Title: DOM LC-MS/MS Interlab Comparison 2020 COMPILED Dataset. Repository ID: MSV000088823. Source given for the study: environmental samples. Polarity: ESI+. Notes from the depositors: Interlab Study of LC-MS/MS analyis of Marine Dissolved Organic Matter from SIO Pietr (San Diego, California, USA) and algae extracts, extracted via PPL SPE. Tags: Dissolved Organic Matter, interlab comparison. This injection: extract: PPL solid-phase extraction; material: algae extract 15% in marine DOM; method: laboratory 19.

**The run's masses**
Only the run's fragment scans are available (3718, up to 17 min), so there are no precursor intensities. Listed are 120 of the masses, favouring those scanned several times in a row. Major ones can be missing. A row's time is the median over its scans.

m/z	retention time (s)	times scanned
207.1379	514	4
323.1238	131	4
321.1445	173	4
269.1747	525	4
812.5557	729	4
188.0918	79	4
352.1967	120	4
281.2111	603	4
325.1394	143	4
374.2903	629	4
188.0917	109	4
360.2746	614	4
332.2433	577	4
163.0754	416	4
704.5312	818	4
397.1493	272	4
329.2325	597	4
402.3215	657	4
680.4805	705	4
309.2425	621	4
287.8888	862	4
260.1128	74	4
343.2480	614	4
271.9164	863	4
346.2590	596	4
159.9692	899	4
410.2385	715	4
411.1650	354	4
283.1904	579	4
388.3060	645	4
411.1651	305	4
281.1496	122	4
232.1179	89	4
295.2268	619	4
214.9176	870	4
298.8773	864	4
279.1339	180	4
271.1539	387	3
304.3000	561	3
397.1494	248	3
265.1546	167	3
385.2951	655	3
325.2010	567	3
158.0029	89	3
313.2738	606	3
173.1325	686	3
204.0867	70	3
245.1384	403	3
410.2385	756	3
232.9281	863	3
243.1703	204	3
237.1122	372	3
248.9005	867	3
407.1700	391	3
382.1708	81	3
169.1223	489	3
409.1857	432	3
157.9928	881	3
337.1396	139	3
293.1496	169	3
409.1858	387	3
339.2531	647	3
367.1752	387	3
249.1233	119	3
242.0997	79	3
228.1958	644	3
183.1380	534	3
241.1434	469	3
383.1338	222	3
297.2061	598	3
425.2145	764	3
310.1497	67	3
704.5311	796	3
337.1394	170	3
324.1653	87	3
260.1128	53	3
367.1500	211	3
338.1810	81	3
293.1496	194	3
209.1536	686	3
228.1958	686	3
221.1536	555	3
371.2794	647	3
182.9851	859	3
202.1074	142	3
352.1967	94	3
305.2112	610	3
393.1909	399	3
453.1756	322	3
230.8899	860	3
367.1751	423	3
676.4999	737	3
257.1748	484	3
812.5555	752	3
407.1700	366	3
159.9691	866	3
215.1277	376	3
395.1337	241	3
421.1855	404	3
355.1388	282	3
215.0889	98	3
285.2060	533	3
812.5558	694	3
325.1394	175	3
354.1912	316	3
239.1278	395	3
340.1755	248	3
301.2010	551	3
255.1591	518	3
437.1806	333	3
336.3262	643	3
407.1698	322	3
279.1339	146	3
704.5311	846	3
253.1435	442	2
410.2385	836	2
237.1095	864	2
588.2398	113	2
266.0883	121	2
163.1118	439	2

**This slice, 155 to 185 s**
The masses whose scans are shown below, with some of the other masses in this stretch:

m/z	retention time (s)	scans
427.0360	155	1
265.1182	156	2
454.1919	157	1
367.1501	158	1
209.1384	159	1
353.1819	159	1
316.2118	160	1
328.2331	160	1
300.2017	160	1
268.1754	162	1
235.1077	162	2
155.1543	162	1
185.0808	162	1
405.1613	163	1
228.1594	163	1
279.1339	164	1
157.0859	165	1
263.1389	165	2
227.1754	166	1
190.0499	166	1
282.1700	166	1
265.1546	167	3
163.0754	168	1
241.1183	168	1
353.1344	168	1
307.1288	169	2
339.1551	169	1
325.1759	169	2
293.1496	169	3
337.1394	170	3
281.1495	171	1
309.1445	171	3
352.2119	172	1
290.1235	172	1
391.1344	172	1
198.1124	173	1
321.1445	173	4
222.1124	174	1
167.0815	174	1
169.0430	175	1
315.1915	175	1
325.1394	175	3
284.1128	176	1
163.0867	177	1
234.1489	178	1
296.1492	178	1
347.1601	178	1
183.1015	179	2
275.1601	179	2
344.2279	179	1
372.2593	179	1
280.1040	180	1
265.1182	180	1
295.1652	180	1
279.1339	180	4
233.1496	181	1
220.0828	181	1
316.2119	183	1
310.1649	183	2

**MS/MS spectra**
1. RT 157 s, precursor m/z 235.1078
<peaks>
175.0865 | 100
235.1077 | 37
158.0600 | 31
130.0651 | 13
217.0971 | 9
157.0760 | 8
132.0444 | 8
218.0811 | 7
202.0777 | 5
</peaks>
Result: Likely formula C12H14N2O3 ([M+H]+, ion C12H15N2O3+).
Peak assignments:
  235.1077 = precursor
  218.0811 = C12H12NO3+ loss of NH3
  217.0971 = C12H13N2O2+ loss of H2O
  175.0865 = C10H11N2O+ loss of C2H4O2
  158.0600 = C10H8NO+ loss of C2H7NO2
  157.0760 = C10H9N2+ loss of C2H6O3
  132.0444 = C8H6NO+
  130.0651 = C9H8N+
Candidates for C12H14N2O3 [M+H]+, with the chance of each:
  0.15 COC(=O)C(N)CC1C(=O)Nc2ccccc21 (in silico)
  0.05 COC(=O)CC1c2ccccc2NC(=O)C1N
  0.05 COC(=O)C1CC2c3ccccc3NOC2N1
  0.05 COC(=O)C1CC2(O)c3ccccc3NC2N1
  0.70 none of these

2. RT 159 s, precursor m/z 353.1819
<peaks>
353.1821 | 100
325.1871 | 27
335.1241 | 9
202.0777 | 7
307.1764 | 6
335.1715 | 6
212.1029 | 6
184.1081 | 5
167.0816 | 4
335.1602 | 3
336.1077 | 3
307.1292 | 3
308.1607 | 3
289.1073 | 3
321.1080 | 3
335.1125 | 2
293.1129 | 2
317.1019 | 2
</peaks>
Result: Ion formula C16H25N4O5+; adduct and structure open.
Peak assignments:
  353.1821 = precursor
  335.1715 = C16H23N4O4+ loss of H2O
  325.1871 = C15H25N4O4+ loss of CO
  308.1607 = C15H22N3O4+ loss of CH3NO
  307.1764 = C15H23N4O3+ loss of CH2O2
  307.1292 = C15H19N2O5+ loss of CH6N2
  293.1129 = C14H17N2O5+ loss of C2H8N2
  212.1029 = C9H14N3O3+
  184.1081 = C8H14N3O2+
  167.0816 = C8H11N2O2+

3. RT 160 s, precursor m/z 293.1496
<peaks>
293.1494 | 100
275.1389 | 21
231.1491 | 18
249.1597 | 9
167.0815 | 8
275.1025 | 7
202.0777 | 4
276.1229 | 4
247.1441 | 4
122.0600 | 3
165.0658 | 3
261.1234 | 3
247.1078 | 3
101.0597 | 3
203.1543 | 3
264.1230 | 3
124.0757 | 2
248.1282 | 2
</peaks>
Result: Ion formula C15H21N2O4+; adduct and structure open.
Peak assignments:
  293.1494 = precursor
  276.1229 = C15H18NO4+ loss of NH3
  275.1389 = C15H19N2O3+ loss of H2O
  264.1230 = C14H18NO4+ loss of CH3N
  261.1234 = C14H17N2O3+ loss of CH4O
  249.1597 = C14H21N2O2+ loss of CO2
  248.1282 = C14H18NO3+ loss of CH3NO
  247.1441 = C14H19N2O2+ loss of CH2O2
  247.1078 = C13H15N2O3+ loss of C2H6O
  231.1491 = C14H19N2O+ loss of CH2O3
  203.1543 = C13H19N2+ loss of C2H2O4
  167.0815 = C8H11N2O2+
  165.0658 = C8H9N2O2+
  124.0757 = C7H10NO+
  122.0600 = C7H8NO+
  101.0597 = C5H9O2+

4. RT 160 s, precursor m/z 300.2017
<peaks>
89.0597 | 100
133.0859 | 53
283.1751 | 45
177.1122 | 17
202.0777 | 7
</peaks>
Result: C12H26O7, seen as [M+NH4]+; assigned to Hexaethylene glycol, OCCOCCOCCOCCOCCOCCO. Class: Organooxygen compounds.
Peak assignments:
  283.1751 = C12H27O7+ loss of NH3
  133.0859 = C6H13O3+ from *CCOCCOCCO
  89.0597 = C4H9O2+ from *CCOCCO
Candidates for C12H26O7 [M+NH4]+, with the chance of each:
  0.95 Hexaethylene glycol, OCCOCCOCCOCCOCCOCCO
  0.05 none of these

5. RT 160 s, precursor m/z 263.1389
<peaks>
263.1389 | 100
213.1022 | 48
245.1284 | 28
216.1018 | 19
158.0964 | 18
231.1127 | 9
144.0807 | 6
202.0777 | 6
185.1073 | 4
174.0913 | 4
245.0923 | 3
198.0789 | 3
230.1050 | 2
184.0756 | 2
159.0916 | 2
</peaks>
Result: Ion formula C14H19N2O3+; adduct and structure open.
Peak assignments:
  263.1389 = precursor
  245.1284 = C14H17N2O2+ loss of H2O
  231.1127 = C13H15N2O2+ loss of CH4O
  216.1018 = C13H14NO2+ loss of CH5NO
  213.1022 = C13H13N2O+
  185.1073 = C12H13N2+ loss of C2H6O3
  184.0756 = C12H10NO+
  174.0913 = C11H12NO+ loss of C3H7NO2
  159.0916 = C10H11N2+
  158.0964 = C11H12N+
  144.0807 = C10H10N+

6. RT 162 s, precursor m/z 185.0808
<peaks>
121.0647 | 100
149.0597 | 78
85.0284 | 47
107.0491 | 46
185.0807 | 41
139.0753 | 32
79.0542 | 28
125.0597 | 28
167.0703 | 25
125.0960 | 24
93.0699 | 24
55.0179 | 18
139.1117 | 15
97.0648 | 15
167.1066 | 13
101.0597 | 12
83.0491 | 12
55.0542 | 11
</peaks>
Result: Ion formula C9H13O4+; adduct and structure open.
Peak assignments:
  185.0807 = precursor
  167.0703 = C9H11O3+ loss of H2O
  149.0597 = C9H9O2+ loss of 2 H2O
  139.0753 = C8H11O2+ loss of CH2O2
  125.0597 = C7H9O2+ loss of C2H4O2
  121.0647 = C8H9O+ loss of CH2O2 + H2O
  107.0491 = C7H7O+ loss of C2H6O3
  101.0597 = C5H9O2+ loss of C4H4O2
  97.0648 = C6H9O+ loss of C3H4O3
  93.0699 = C7H9+ loss of C2H4O4
  85.0284 = C4H5O2+
  83.0491 = C5H7O+
  79.0542 = C6H7+
  55.0542 = C4H7+
  55.0179 = C3H3O+

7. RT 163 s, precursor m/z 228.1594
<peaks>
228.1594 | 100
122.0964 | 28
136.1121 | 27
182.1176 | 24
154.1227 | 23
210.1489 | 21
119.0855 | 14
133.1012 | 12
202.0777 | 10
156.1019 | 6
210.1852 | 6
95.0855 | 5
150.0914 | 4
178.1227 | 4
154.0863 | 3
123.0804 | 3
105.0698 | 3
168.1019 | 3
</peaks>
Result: Likely formula C12H21NO3 ([M+H]+, ion C12H22NO3+).
Peak assignments:
  228.1594 = precursor
  210.1489 = C12H20NO2+ loss of H2O
  182.1176 = C10H16NO2+ loss of C2H6O
  178.1227 = C11H16NO+
  168.1019 = C9H14NO2+ loss of C3H8O
  156.1019 = C8H14NO2+ loss of C4H8O
  154.1227 = C9H16NO+ loss of C3H6O2
  154.0863 = C8H12NO2+ loss of C4H10O
  150.0914 = C9H12NO+
  136.1121 = C9H14N+ loss of C3H8O3
  133.1012 = C10H13+
  122.0964 = C8H12N+
  119.0855 = C9H11+
  105.0698 = C8H9+
  95.0855 = C7H11+

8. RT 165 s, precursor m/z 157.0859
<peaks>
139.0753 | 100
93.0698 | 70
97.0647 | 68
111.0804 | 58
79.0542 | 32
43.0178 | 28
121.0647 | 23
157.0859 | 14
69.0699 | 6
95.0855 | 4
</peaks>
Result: Ion formula C8H13O3+; adduct and structure open.
Peak assignments:
  157.0859 = precursor
  139.0753 = C8H11O2+ loss of H2O
  121.0647 = C8H9O+ loss of 2 H2O
  111.0804 = C7H11O+ loss of CH2O2
  97.0647 = C6H9O+ loss of C2H4O2
  95.0855 = C7H11+ loss of CH2O3
  93.0698 = C7H9+ loss of CH2O2 + H2O
  79.0542 = C6H7+ loss of C2H6O3
  69.0699 = C5H9+ loss of C3H4O3
  43.0178 = C2H3O+

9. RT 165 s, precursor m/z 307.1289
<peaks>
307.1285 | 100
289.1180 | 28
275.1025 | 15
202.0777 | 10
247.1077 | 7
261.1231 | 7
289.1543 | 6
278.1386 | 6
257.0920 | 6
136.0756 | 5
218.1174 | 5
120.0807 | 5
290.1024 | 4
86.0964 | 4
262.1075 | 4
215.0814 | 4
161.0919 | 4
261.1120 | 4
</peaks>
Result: Ion formula C15H19N2O5+; adduct and structure open.
Peak assignments:
  307.1285 = precursor
  290.1024 = C15H16NO5+ loss of NH3
  289.1180 = C15H17N2O4+ loss of H2O
  275.1025 = C14H15N2O4+ loss of CH4O
  262.1075 = C14H16NO4+ loss of CH3NO
  261.1231 = C14H17N2O3+ loss of CH2O2
  257.0920 = C14H13N2O3+
  247.1077 = C13H15N2O3+ loss of C2H4O2
  218.1174 = C13H16NO2+ loss of C2H3NO3
  215.0814 = C12H11N2O2+ loss of C3H8O3
  161.0919 = C6H13N2O3+
  136.0756 = C8H10NO+
  120.0807 = C8H10N+
  86.0964 = C5H12N+

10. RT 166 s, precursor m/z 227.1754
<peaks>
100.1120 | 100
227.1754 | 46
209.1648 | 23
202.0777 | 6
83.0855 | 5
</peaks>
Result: Ion formula C12H23N2O2+; adduct and structure open.
Peak assignments:
  227.1754 = precursor
  209.1648 = C12H21N2O+ loss of H2O
  100.1120 = C6H14N+
  83.0855 = C6H11+

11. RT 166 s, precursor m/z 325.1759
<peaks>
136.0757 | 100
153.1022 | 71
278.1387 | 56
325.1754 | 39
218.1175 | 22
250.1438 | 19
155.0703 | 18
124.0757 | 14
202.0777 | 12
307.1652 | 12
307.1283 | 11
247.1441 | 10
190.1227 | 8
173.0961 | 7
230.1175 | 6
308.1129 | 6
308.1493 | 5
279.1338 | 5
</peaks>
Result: Ion formula C16H25N2O5+; adduct and structure open.
Peak assignments:
  325.1754 = precursor
  308.1493 = C16H22NO5+ loss of NH3
  307.1652 = C16H23N2O4+ loss of H2O
  279.1338 = C14H19N2O4+ loss of C2H6O
  278.1387 = C15H20NO4+ loss of CH5NO
  250.1438 = C14H20NO3+ loss of C2H5NO2
  247.1441 = C14H19N2O2+ loss of C2H6O3
  230.1175 = C14H16NO2+
  218.1175 = C13H16NO2+
  190.1227 = C12H16NO+
  173.0961 = C12H13O+
  155.0703 = C8H11O3+
  153.1022 = C8H13N2O+
  136.0757 = C8H10NO+
  124.0757 = C7H10NO+

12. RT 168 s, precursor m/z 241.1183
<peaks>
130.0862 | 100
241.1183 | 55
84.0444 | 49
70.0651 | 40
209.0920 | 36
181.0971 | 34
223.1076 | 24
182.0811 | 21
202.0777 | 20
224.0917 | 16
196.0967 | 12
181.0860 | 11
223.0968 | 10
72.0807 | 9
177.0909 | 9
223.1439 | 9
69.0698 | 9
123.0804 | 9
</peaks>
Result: Likely formula C11H16N2O4 ([M+H]+, ion C11H17N2O4+).
Peak assignments:
  241.1183 = precursor
  224.0917 = C11H14NO4+ loss of NH3
  223.1076 = C11H15N2O3+ loss of H2O
  209.0920 = C10H13N2O3+ loss of CH4O
  196.0967 = C10H14NO3+ loss of CH3NO
  182.0811 = C9H12NO3+ loss of C2H5NO
  181.0971 = C9H13N2O2+ loss of C2H4O2
  181.0860 = C10H13O3+ loss of CH4N2O
  130.0862 = C6H12NO2+
  84.0444 = C4H6NO+
  72.0807 = C4H10N+
  70.0651 = C4H8N+
  69.0698 = C5H9+

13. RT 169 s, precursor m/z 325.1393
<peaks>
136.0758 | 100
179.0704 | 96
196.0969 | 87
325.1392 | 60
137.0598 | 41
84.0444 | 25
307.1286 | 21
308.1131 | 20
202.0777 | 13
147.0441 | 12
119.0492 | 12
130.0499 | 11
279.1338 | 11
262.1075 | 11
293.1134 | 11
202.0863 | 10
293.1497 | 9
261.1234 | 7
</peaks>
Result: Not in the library, but it fragments like Glutamyltyrosine (NC(CCC(=O)NC(Cc1ccc(O)cc1)C(=O)O)C(=O)O) offset by +14.0157 = +CH2. Likely C15H20N2O6, observed as [M+H]+. Treat the relationship as a lead only.
Peak assignments:
  325.1392 = precursor
  308.1131 = C15H18NO6+ loss of NH3
  307.1286 = C15H19N2O5+ loss of H2O
  293.1134 = C14H17N2O5+ loss of CH4O
  262.1075 = C14H16NO4+ loss of CH5NO2
  196.0969 = C10H14NO3+
  179.0704 = C10H11O3+
  147.0441 = C9H7O2+
  137.0598 = C8H9O2+
  136.0758 = C8H10NO+
  130.0499 = C5H8NO3+
  119.0492 = C8H7O+
  84.0444 = C4H6NO+

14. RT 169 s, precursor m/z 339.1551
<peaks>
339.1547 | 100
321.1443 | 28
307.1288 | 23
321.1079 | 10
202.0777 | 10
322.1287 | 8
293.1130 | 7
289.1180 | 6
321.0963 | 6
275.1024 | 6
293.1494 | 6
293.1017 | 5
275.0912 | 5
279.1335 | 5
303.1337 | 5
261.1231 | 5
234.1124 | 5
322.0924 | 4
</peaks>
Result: Ion formula C16H23N2O6+; adduct and structure open.
Peak assignments:
  339.1547 = precursor
  322.1287 = C16H20NO6+ loss of NH3
  321.1443 = C16H21N2O5+ loss of H2O
  307.1288 = C15H19N2O5+ loss of CH4O
  303.1337 = C16H19N2O4+ loss of 2 H2O
  293.1494 = C15H21N2O4+ loss of CH2O2
  293.1130 = C14H17N2O5+ loss of C2H6O
  293.1017 = C15H17O6+ loss of CH6N2
  289.1180 = C15H17N2O4+
  279.1335 = C14H19N2O4+ loss of C2H4O2
  275.1024 = C14H15N2O4+
  275.0912 = C15H15O5+
  261.1231 = C14H17N2O3+ loss of C2H6O3
  234.1124 = C13H16NO3+

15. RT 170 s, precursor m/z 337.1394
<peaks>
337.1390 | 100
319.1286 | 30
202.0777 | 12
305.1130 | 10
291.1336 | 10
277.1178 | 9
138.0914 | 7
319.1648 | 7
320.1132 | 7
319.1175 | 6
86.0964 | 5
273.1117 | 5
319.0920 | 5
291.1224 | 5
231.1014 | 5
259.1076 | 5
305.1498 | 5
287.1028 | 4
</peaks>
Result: Best ion formula, uncertain: C16H21N2O6+.
Peak assignments:
  337.1390 = precursor
  320.1132 = C16H18NO6+ loss of NH3
  319.1286 = C16H19N2O5+ loss of H2O
  305.1130 = C15H17N2O5+ loss of CH4O
  291.1336 = C15H19N2O4+ loss of CH2O2
  287.1028 = C15H15N2O4+
  277.1178 = C14H17N2O4+ loss of C2H4O2
  259.1076 = C14H15N2O3+ loss of C2H6O3
  231.1014 = C14H15O3+
  138.0914 = C8H12NO+
  86.0964 = C5H12N+

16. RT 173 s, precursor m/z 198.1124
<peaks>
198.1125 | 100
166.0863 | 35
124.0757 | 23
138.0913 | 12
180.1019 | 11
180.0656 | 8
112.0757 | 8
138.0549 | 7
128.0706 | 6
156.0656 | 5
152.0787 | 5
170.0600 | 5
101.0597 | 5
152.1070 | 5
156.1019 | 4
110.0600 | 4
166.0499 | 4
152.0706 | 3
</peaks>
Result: Ion formula C10H16NO3+; adduct and structure open.
Peak assignments:
  198.1125 = precursor
  180.1019 = C10H14NO2+ loss of H2O
  166.0863 = C9H12NO2+ loss of CH4O
  156.1019 = C8H14NO2+ loss of C2H2O
  156.0656 = C7H10NO3+ loss of C3H6
  152.1070 = C9H14NO+ loss of CH2O2
  152.0706 = C8H10NO2+ loss of C2H6O
  138.0913 = C8H12NO+ loss of C2H4O2
  138.0549 = C7H8NO2+ loss of C3H8O
  128.0706 = C6H10NO2+ loss of C4H6O
  124.0757 = C7H10NO+ loss of C3H6O2
  112.0757 = C6H10NO+ loss of C4H6O2
  110.0600 = C6H8NO+ loss of C4H8O2
  101.0597 = C5H9O2+ loss of C5H7NO

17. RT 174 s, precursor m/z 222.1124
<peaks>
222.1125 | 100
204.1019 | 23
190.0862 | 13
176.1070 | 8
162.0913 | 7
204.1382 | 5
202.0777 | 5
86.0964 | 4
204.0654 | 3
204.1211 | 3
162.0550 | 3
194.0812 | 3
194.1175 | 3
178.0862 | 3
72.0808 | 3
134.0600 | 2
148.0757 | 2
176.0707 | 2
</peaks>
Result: Ion formula C12H16NO3+; adduct and structure open.
Peak assignments:
  222.1125 = precursor
  204.1019 = C12H14NO2+ loss of H2O
  194.1175 = C11H16NO2+ loss of CO
  194.0812 = C10H12NO3+ loss of C2H4
  190.0862 = C11H12NO2+ loss of CH4O
  178.0862 = C10H12NO2+ loss of C2H4O
  176.1070 = C11H14NO+ loss of CH2O2
  176.0707 = C10H10NO2+ loss of C2H6O
  162.0913 = C10H12NO+ loss of C2H4O2
  162.0550 = C9H8NO2+ loss of C3H8O
  148.0757 = C9H10NO+ loss of C3H6O2
  134.0600 = C8H8NO+ loss of C4H8O2
  86.0964 = C5H12N+
  72.0808 = C4H10N+

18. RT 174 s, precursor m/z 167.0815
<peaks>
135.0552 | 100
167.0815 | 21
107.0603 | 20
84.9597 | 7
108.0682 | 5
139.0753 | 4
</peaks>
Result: Likely formula C8H10N2O2 ([M+H]+, ion C8H11N2O2+).
Peak assignments:
  167.0815 = precursor
  135.0552 = C7H7N2O+ loss of CH4O
  107.0603 = C6H7N2+ loss of C2H4O2

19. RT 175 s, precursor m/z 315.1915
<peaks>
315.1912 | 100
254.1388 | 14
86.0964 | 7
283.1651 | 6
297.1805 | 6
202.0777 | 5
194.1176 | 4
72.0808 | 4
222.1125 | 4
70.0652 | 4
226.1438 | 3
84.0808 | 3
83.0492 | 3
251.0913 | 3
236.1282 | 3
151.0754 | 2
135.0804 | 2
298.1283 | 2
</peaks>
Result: Best ion formula, uncertain: C15H27N2O5+. This ion alone may not settle the call.
Peak assignments:
  315.1912 = precursor
  297.1805 = C15H25N2O4+ loss of H2O
  283.1651 = C14H23N2O4+ loss of CH4O
  254.1388 = C13H20NO4+ loss of C2H7NO
  236.1282 = C13H18NO3+
  226.1438 = C12H20NO3+ loss of C3H7NO2
  222.1125 = C12H16NO3+
  194.1176 = C11H16NO2+
  151.0754 = C9H11O2+
  135.0804 = C9H11O+
  86.0964 = C5H12N+
  84.0808 = C5H10N+
  83.0492 = C5H7O+
  72.0808 = C4H10N+
  70.0652 = C4H8N+

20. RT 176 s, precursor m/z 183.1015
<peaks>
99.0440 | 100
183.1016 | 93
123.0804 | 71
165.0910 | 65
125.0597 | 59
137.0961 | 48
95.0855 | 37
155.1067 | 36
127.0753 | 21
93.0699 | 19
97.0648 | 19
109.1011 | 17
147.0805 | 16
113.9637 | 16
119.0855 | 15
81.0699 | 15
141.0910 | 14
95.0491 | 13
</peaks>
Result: Likely formula C10H14O3 ([M+H]+, ion C10H15O3+).
Peak assignments:
  183.1016 = precursor
  165.0910 = C10H13O2+ loss of H2O
  155.1067 = C9H15O2+ loss of CO
  147.0805 = C10H11O+ loss of 2 H2O
  141.0910 = C8H13O2+ loss of C2H2O
  137.0961 = C9H13O+ loss of CH2O2
  127.0753 = C7H11O2+ loss of C3H4O
  125.0597 = C7H9O2+ loss of C3H6O
  119.0855 = C9H11+ loss of CH2O2 + H2O
  109.1011 = C8H13+ loss of C2H2O3
  99.0440 = C5H7O2+ loss of C5H8O
  97.0648 = C6H9O+ loss of C4H6O2
  95.0855 = C7H11+ loss of C3H4O3
  95.0491 = C6H7O+ loss of C4H8O2
  93.0699 = C7H9+ loss of C3H6O3
  81.0699 = C6H9+

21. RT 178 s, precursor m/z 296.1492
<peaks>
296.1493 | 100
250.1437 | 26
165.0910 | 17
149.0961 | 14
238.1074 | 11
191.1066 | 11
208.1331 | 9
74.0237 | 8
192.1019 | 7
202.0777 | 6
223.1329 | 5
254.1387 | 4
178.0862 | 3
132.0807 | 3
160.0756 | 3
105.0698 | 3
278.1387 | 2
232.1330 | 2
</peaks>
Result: Likely formula C15H21NO5 ([M+H]+, ion C15H22NO5+).
Peak assignments:
  296.1493 = precursor
  278.1387 = C15H20NO4+ loss of H2O
  254.1387 = C13H20NO4+ loss of C2H2O
  250.1437 = C14H20NO3+ loss of CH2O2
  238.1074 = C12H16NO4+ loss of C3H6O
  232.1330 = C14H18NO2+ loss of CH2O2 + H2O
  223.1329 = C13H19O3+ loss of C2H3NO2
  208.1331 = C12H18NO2+ loss of C3H4O3
  192.1019 = C11H14NO2+
  191.1066 = C12H15O2+
  178.0862 = C10H12NO2+
  165.0910 = C10H13O2+
  160.0756 = C10H10NO+
  149.0961 = C10H13O+
  132.0807 = C9H10N+
  105.0698 = C8H9+
  74.0237 = C2H4NO2+

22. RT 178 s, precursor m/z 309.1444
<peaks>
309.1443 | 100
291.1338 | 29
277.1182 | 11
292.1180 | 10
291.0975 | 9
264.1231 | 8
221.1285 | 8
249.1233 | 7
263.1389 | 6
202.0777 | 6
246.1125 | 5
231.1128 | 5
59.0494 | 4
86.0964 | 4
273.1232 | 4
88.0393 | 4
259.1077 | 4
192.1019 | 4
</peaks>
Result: Ion formula C15H21N2O5+; adduct and structure open.
Peak assignments:
  309.1443 = precursor
  292.1180 = C15H18NO5+ loss of NH3
  291.1338 = C15H19N2O4+ loss of H2O
  277.1182 = C14H17N2O4+ loss of CH4O
  273.1232 = C15H17N2O3+ loss of 2 H2O
  264.1231 = C14H18NO4+ loss of CH3NO
  263.1389 = C14H19N2O3+ loss of CH2O2
  259.1077 = C14H15N2O3+
  249.1233 = C13H17N2O3+ loss of C2H4O2
  246.1125 = C14H16NO3+ loss of CH5NO2
  231.1128 = C13H15N2O2+ loss of C2H6O3
  221.1285 = C12H17N2O2+ loss of C3H4O3
  192.1019 = C11H14NO2+
  88.0393 = C3H6NO2+
  86.0964 = C5H12N+
  59.0494 = C3H7O+

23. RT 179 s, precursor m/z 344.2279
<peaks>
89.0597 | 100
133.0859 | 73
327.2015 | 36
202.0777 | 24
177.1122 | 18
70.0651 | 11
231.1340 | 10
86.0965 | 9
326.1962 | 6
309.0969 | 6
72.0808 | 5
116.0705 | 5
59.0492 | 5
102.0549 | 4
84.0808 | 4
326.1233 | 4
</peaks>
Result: C14H30O8, seen as [M+NH4]+; assigned to heptaethylene glycol, OCCOCCOCCOCCOCCOCCOCCO. Class: Organooxygen compounds.
Peak assignments:
  327.2015 = C14H31O8+ loss of NH3
  177.1122 = C8H17O4+ from *CCOCCOCCOCCO
  133.0859 = C6H13O3+ from *CCOCCOCCO
  89.0597 = C4H9O2+ from *CCOCCO
  59.0492 = C3H7O+
Candidates for C14H30O8 [M+NH4]+, with the chance of each:
  0.90 heptaethylene glycol, OCCOCCOCCOCCOCCOCCOCCO
  0.10 none of these

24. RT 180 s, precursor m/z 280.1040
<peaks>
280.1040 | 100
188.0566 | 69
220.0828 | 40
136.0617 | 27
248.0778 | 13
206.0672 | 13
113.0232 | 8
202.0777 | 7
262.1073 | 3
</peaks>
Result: Likely formula C11H13N5O4 ([M+H]+, ion C11H14N5O4+). Class: Carboxylic acids and derivatives.
Peak assignments:
  280.1040 = precursor
  248.0778 = C10H10N5O3+ loss of CH4O
  220.0828 = C9H10N5O2+ loss of C2H4O2
  206.0672 = C8H8N5O2+ loss of C3H6O2
  188.0566 = C8H6N5O+ loss of C3H8O3
  136.0617 = C5H6N5+
  113.0232 = C5H5O3+
Candidates for C11H13N5O4 [M+H]+, with the chance of each:
  0.17 COC(=O)CC(Nc1ncnc2nc[nH]c12)C(=O)OC (in silico)
  0.83 none of these

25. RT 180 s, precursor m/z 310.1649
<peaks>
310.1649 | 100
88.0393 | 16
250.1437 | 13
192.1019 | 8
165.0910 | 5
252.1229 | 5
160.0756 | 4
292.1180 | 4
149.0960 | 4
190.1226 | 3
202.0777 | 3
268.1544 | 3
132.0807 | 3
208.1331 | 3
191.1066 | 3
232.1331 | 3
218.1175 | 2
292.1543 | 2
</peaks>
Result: Ion formula C16H24NO5+; adduct and structure open.
Peak assignments:
  310.1649 = precursor
  292.1543 = C16H22NO4+ loss of H2O
  268.1544 = C14H22NO4+ loss of C2H2O
  252.1229 = C13H18NO4+ loss of C3H6O
  250.1437 = C14H20NO3+ loss of C2H4O2
  232.1331 = C14H18NO2+ loss of C2H6O3
  218.1175 = C13H16NO2+ loss of C3H8O3
  208.1331 = C12H18NO2+
  192.1019 = C11H14NO2+
  191.1066 = C12H15O2+
  190.1226 = C12H16NO+
  165.0910 = C10H13O2+
  160.0756 = C10H10NO+
  149.0960 = C10H13O+
  132.0807 = C9H10N+
  88.0393 = C3H6NO2+

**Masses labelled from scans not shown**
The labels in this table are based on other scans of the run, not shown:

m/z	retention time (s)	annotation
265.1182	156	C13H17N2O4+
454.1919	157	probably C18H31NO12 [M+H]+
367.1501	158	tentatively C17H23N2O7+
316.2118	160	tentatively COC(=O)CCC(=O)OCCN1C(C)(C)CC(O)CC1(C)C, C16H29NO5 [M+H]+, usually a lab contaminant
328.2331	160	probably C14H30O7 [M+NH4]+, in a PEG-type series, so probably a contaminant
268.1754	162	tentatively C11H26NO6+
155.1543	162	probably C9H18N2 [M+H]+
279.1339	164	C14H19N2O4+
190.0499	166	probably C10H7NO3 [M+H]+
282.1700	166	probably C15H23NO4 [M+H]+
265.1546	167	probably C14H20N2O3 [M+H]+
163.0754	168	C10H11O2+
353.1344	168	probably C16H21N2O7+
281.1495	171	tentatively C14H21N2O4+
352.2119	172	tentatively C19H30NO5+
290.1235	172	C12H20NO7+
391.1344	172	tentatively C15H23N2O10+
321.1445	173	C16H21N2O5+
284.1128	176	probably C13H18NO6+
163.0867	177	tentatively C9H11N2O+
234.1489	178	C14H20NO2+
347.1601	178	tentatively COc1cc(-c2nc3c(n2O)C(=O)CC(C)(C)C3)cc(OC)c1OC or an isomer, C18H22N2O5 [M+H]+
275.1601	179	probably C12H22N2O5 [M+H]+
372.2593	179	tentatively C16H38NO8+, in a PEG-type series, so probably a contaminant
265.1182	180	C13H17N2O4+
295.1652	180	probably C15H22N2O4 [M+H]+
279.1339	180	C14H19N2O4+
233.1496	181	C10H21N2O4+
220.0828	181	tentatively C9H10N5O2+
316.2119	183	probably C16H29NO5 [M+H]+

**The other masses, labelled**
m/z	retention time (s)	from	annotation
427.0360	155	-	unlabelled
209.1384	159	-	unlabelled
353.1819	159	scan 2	C16H25N4O5+
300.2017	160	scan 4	Hexaethylene glycol, C12H26O7 [M+NH4]+, usually a lab contaminant
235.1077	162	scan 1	probably C12H14N2O3 [M+H]+
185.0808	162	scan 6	C9H13O4+
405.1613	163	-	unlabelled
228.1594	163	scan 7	probably C12H21NO3 [M+H]+
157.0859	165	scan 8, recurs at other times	C8H13O3+ (perhaps background, or a peak's tail)
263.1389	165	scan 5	C14H19N2O3+
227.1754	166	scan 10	C12H23N2O2+
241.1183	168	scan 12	probably C11H16N2O4 [M+H]+
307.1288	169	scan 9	C15H19N2O5+
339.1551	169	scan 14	C16H23N2O6+
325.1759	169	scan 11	C16H25N2O5+
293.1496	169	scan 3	C15H21N2O4+
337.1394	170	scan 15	tentatively C16H21N2O6+
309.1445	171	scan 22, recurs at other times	C15H21N2O5+ (perhaps background, or a peak's tail)
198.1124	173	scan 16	C10H16NO3+
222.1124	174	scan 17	C12H16NO3+
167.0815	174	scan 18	probably C8H10N2O2 [M+H]+
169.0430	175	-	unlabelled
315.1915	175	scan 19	tentatively C15H27N2O5+
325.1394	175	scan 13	probably C15H20N2O6 [M+H]+
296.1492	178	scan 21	probably C15H21NO5 [M+H]+
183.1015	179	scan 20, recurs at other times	probably C10H14O3 [M+H]+ (perhaps background, or a peak's tail)
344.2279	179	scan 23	heptaethylene glycol, C14H30O8 [M+NH4]+, usually a lab contaminant
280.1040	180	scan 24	probably C11H13N5O4 [M+H]+
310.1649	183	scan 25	C16H24NO5+